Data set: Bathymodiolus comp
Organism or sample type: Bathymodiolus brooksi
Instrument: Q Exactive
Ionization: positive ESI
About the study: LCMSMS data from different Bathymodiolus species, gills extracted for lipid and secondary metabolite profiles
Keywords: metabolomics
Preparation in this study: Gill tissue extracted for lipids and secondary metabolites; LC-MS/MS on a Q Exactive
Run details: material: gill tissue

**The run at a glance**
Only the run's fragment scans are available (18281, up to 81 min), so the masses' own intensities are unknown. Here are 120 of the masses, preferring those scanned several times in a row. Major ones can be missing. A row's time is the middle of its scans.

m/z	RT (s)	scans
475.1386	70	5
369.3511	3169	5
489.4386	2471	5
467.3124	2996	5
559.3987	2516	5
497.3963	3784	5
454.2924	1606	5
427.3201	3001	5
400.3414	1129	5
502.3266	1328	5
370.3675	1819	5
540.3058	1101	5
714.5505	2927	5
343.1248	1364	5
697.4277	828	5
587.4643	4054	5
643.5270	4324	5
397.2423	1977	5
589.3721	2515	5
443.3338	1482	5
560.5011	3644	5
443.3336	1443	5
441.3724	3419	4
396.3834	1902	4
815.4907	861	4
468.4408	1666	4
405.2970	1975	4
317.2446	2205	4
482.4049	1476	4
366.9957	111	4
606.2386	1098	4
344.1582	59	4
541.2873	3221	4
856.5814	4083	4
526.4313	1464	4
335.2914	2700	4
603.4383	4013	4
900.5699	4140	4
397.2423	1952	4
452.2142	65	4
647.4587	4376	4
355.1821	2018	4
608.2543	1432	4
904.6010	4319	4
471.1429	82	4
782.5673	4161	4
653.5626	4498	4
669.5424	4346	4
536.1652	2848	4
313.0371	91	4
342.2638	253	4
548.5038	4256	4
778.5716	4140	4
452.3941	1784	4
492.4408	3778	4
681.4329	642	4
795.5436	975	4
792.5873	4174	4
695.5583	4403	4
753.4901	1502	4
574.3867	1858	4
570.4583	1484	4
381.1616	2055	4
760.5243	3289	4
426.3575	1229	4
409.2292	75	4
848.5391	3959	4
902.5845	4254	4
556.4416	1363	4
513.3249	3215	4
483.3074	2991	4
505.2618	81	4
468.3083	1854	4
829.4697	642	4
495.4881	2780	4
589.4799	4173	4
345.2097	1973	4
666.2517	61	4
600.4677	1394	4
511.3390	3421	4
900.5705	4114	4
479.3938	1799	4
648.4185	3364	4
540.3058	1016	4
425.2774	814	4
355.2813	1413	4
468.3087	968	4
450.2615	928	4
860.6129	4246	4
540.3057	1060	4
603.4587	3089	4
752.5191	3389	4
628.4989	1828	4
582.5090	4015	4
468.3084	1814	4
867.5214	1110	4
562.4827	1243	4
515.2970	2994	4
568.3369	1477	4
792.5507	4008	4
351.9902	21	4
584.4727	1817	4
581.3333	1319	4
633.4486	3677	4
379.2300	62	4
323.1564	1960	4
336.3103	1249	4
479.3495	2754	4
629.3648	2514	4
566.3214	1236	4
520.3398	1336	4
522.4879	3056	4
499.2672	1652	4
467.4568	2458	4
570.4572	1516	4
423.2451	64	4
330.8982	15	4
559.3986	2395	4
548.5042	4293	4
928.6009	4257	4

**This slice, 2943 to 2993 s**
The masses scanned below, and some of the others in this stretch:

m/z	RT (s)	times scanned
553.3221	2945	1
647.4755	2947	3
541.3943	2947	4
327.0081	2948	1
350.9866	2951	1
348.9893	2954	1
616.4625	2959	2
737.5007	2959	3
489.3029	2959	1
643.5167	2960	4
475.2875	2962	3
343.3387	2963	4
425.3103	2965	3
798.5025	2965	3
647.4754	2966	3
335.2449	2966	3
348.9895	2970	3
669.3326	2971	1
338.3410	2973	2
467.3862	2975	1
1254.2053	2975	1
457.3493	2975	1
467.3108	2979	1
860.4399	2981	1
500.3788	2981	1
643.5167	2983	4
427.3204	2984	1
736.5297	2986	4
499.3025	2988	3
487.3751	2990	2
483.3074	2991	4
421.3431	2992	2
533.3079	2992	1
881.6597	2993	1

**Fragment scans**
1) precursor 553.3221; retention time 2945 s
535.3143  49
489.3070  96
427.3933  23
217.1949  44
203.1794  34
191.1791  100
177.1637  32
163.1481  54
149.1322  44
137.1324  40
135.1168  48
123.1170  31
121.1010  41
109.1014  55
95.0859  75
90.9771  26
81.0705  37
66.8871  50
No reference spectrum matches. No confident formula. Neutral losses: H2O to 535.3143, CH2O2 + H2O to 489.3070. Small ions: 163.1481 C12H19+, 137.1324 C10H17+, 135.1168 C10H15+, 123.1170 C9H15+, 121.1010 C9H13+, 109.1014 C8H13+, 95.0859 C7H11+, 81.0705 C6H9+.

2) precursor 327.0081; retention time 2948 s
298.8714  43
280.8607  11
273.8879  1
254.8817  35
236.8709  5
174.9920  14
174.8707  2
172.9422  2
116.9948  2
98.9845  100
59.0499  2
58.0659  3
Best ion formula, uncertain: C9H19Cl3O4P+. (p = 0.66).
Chance of each structure for C9H18Cl3O4P [M+H]+:
- Tris(1-chloro-2-propyl)phosphate, CC(CCl)OP(=O)(OC(C)CCl)OC(C)CCl, p=22%
- not listed, p=78%

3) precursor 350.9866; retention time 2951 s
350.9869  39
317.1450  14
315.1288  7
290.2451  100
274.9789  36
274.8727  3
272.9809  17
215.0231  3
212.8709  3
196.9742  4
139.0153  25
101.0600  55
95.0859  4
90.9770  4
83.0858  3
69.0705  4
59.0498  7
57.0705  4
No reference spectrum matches. No confident formula. Small ions: 101.0600 C5H9O2+, 59.0498 C3H7O+.

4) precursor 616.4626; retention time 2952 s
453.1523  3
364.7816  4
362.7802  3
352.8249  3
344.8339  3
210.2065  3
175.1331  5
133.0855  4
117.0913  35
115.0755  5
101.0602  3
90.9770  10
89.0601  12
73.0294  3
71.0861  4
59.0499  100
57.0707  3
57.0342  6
[M+NH4]+ of C30H62O11: PPG (10), CC(O)COC(C)COC(C)COC(C)COC(C)COC(C)COC(C)COC(C)COC(C)COC(C)CO, or an isomer much like it. (p = 0.95).
Peak assignments:
- 57.0342: C3H5O+
- 59.0499: C3H7O+
- 71.0861: C5H11+
- 89.0601: C4H9O2+
- 115.0755: C6H11O2+
- 117.0913: C6H13O2+
- 133.0855: C6H13O3+
- 175.1331: C9H19O3+
Chance of each structure for C30H62O11 [M+NH4]+:
- PPG (10), CC(O)COC(C)COC(C)COC(C)COC(C)COC(C)COC(C)COC(C)COC(C)COC(C)CO, p=39%
- CC(O)COC(C)COC(C)COC(C)COC(C)COCC(C)OCC(C)OCC(C)OCC(C)OCC(C)O, p=6%
- not listed, p=55%

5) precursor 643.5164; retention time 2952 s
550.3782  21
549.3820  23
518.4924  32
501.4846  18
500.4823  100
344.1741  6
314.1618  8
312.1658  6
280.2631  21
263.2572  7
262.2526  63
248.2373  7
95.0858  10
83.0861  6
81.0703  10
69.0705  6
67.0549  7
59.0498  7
Ion formula C36H72N2O5P+; adduct and structure open.

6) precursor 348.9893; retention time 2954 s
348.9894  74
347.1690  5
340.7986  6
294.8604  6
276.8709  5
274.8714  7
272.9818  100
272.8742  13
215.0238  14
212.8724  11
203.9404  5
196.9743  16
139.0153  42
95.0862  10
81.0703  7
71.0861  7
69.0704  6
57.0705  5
Ion formula C9H18Cl3NaO4P+; adduct and structure open.

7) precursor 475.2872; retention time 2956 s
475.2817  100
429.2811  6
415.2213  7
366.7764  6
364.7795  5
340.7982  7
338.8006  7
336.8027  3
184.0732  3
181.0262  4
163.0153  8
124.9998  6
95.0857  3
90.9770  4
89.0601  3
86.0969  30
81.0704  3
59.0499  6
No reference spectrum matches. No confident formula. Small ions: 95.0857 C7H11+, 89.0601 C4H9O2+, 86.0969 C5H12N+, 81.0704 C6H9+.

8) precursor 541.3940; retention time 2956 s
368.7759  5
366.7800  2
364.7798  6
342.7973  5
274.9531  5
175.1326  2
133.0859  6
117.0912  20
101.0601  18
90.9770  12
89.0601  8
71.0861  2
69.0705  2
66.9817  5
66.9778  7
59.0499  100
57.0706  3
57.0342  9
Tentatively PPG (9), CC(O)COC(C)COC(C)COC(C)COC(C)COC(C)COC(C)COC(C)COC(C)CO (C27H56O10, [M+H]+). (p = 0.62).
Peak assignments:
- 57.0342: C3H5O+
- 59.0499: C3H7O+
- 89.0601: C4H9O2+
- 101.0601: C5H9O2+
- 117.0912: C6H13O2+
- 133.0859: C6H13O3+
Chance of each structure for C27H56O10 [M+H]+:
- PPG (9), CC(O)COC(C)COC(C)COC(C)COC(C)COC(C)COC(C)COC(C)COC(C)CO, p=62%
- not listed, p=38%

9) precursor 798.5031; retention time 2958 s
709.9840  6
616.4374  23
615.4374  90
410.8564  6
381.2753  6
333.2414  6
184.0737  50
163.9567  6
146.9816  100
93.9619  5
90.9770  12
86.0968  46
Likely formula C44H74NO8P ([M+Na]+, ion C44H74NNaO8P+). (p = 0.90).
Peak assignments:
- 86.0968: C5H12N+
- 146.9816: C2H5NaO4P+
- 333.2414: C19H34NaO3+
- 615.4374: C32H65NaO7P+ loss of C12H9NO

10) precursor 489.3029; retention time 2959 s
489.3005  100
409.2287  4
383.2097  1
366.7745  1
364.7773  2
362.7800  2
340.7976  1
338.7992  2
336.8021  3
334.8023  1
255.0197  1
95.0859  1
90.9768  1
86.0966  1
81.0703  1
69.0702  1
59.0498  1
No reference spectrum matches. No confident formula. Small ions: 95.0859 C7H11+, 86.0966 C5H12N+, 81.0703 C6H9+, 69.0702 C5H9+, 59.0498 C3H7O+. Often a marker: 86.0966 (leucine or isoleucine immonium); isomers are possible.

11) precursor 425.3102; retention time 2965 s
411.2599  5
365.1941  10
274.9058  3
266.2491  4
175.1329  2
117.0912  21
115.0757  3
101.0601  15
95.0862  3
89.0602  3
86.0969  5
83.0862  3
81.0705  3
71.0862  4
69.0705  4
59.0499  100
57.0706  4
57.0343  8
[M+H]+ of C21H44O8: PPG (7), CC(O)COC(C)COC(C)COC(C)COC(C)COC(C)COC(C)CO, or an isomer much like it. (p = 0.92). Class: Organooxygen compounds.
Peak assignments:
- 57.0343: C3H5O+
- 59.0499: C3H7O+
- 71.0862: C5H11+
- 101.0601: C5H9O2+
- 117.0912: C6H13O2+
Chance of each structure for C21H44O8 [M+H]+:
- PPG (7), CC(O)COC(C)COC(C)COC(C)COC(C)COC(C)COC(C)CO, p=48%
- not listed, p=52%

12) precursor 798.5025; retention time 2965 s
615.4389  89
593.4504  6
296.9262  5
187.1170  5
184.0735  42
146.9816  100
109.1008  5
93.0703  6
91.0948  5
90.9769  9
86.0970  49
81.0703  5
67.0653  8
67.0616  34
Likely formula C44H74NO8P ([M+Na]+, ion C44H74NNaO8P+). (p = 0.90). Class: Glycerophospholipids.
Peak assignments:
- 81.0703: C6H9+
- 86.0970: C5H12N+
- 93.0703: C7H9+
- 109.1008: C8H13+
- 146.9816: C2H5NaO4P+

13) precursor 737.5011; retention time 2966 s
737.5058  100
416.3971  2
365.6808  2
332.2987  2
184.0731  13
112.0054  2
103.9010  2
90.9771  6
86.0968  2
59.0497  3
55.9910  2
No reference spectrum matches. No confident formula. Small ions: 86.0968 C5H12N+, 59.0497 C3H7O+.

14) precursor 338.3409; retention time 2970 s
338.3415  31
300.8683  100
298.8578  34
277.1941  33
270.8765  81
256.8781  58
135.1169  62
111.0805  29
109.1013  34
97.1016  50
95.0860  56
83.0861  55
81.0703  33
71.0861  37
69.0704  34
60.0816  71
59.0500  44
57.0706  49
Ion formula C22H44NO+; adduct and structure open. (p = 0.99).
Peak assignments:
- 57.0706: C4H9+
- 59.0500: C3H7O+
- 60.0816: C3H10N+
- 69.0704: C5H9+
- 71.0861: C5H11+
- 81.0703: C6H9+
- 83.0861: C6H11+
- 95.0860: C7H11+
- 97.1016: C7H13+
- 109.1013: C8H13+
- 111.0805: C7H11O+
- 135.1169: C10H15+
- 338.3415: C22H44NO+ (precursor)

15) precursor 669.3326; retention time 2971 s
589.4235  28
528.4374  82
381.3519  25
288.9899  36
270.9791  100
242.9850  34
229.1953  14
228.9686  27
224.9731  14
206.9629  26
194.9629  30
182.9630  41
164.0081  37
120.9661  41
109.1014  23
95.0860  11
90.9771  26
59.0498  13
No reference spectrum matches. No confident formula. Small ions: 109.1014 C8H13+, 95.0860 C7H11+, 59.0498 C3H7O+.

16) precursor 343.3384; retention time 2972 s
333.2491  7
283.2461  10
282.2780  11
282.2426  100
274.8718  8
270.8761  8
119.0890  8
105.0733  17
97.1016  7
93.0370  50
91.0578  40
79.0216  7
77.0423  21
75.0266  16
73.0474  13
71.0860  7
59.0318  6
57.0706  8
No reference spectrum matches. No confident formula. Small ions: 97.1016 C7H13+, 71.0860 C5H11+.

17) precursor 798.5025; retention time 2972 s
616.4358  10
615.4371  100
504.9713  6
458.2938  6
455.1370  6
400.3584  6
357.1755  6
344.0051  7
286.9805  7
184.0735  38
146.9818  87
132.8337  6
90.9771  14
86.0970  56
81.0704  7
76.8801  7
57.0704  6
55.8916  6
Likely formula C44H74NO8P ([M+Na]+, ion C44H74NNaO8P+). (p = 0.89). Class: Glycerophospholipids.
Peak assignments:
- 57.0704: C4H9+
- 81.0704: C6H9+
- 86.0970: C5H12N+
- 146.9818: C2H5NaO4P+
- 400.3584: C27H46NO+
- 615.4371: C32H65NaO7P+ loss of C12H9NO

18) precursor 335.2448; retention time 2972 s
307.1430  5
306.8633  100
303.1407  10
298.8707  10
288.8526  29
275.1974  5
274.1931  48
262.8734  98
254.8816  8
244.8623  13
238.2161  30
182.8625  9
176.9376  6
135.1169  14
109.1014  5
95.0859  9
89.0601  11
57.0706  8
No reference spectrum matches. No confident formula. Small ions: 135.1169 C10H15+, 109.1014 C8H13+, 95.0859 C7H11+, 89.0601 C4H9O2+.

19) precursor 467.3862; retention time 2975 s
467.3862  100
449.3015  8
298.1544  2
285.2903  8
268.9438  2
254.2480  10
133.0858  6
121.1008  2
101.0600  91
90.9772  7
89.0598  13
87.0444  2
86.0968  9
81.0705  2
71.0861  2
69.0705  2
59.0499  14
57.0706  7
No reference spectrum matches. No confident formula. Small ions: 133.0858 C6H13O3+, 101.0600 C5H9O2+, 89.0598 C4H9O2+, 86.0968 C5H12N+.

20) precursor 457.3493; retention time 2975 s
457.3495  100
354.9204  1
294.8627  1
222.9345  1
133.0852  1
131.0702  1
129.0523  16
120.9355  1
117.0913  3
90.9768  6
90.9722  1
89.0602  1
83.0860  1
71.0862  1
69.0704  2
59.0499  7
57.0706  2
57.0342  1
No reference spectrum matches. No confident formula. Small ions: 117.0913 C6H13O2+, 89.0602 C4H9O2+, 83.0860 C6H11+, 71.0862 C5H11+, 69.0704 C5H9+.

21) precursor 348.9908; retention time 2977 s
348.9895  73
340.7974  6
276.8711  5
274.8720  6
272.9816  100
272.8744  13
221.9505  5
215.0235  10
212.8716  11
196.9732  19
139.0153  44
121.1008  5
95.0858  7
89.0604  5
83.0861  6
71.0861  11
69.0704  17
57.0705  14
Ion formula C9H18Cl3NaO4P+; adduct and structure open.

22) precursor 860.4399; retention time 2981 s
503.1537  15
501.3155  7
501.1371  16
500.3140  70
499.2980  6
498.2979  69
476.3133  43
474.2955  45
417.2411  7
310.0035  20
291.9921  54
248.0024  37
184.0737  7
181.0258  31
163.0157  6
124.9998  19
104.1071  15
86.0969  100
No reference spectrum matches. No confident formula. Small ions: 104.1071 C5H14NO+, 86.0969 C5H12N+. Often a marker: 104.1071 (choline); isomers are possible.

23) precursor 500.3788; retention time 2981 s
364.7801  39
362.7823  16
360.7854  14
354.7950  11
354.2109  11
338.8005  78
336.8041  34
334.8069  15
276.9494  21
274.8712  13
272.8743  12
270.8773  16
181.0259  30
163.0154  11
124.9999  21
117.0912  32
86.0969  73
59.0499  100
Best ion formula, uncertain: C24H54NO9+. Some main peaks are unassigned, so the spectrum may be mixed.

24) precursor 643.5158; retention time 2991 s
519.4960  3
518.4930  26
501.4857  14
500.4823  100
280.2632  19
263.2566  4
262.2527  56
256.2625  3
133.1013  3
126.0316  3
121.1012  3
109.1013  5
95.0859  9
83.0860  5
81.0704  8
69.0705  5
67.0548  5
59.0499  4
Ion formula C36H72N2O5P+; adduct and structure open.

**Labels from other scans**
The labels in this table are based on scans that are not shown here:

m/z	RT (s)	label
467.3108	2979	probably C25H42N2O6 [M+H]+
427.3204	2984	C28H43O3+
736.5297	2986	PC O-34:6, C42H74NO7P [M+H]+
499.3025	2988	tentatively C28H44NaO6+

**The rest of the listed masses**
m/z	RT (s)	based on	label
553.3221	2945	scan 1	unknown
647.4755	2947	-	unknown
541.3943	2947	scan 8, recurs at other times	tentatively PPG (9), C27H56O10 [M+H]+, usually a lab contaminant (perhaps background, or a peak's tail)
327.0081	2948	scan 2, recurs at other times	tentatively C9H19Cl3O4P+ (perhaps background, or a peak's tail)
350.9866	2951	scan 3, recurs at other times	unknown (perhaps background, or a peak's tail)
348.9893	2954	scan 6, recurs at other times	probably C9H18Cl3NaO4P+ (perhaps background, or a peak's tail)
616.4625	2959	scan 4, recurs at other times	PPG (10) or an isomer, C30H62O11 [M+NH4]+, usually a lab contaminant (perhaps background, or a peak's tail)
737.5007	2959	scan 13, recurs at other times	unknown (perhaps background, or a peak's tail)
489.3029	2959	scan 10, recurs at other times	unknown (perhaps background, or a peak's tail)
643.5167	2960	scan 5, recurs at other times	probably C36H72N2O5P+ (perhaps background, or a peak's tail)
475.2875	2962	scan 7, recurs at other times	unknown (perhaps background, or a peak's tail)
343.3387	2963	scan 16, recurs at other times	unknown (perhaps background, or a peak's tail)
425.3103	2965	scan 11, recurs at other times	PPG (7) or an isomer, C21H44O8 [M+H]+, usually a lab contaminant (perhaps background, or a peak's tail)
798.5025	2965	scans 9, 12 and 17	probably C44H74NO8P [M+Na]+
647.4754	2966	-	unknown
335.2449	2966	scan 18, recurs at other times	unknown (perhaps background, or a peak's tail)
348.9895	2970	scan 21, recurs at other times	probably C9H18Cl3NaO4P+ (perhaps background, or a peak's tail)
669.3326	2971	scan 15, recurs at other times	unknown (perhaps background, or a peak's tail)
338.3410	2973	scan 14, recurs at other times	C22H44NO+ (perhaps background, or a peak's tail)
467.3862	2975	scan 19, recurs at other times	unknown (perhaps background, or a peak's tail)
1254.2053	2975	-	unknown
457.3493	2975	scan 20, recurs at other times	unknown (perhaps background, or a peak's tail)
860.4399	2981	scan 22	unknown
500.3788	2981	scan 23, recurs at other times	tentatively C24H54NO9+ (the spectrum may be mixed) (perhaps background, or a peak's tail)
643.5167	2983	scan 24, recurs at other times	probably C36H72N2O5P+ (perhaps background, or a peak's tail)
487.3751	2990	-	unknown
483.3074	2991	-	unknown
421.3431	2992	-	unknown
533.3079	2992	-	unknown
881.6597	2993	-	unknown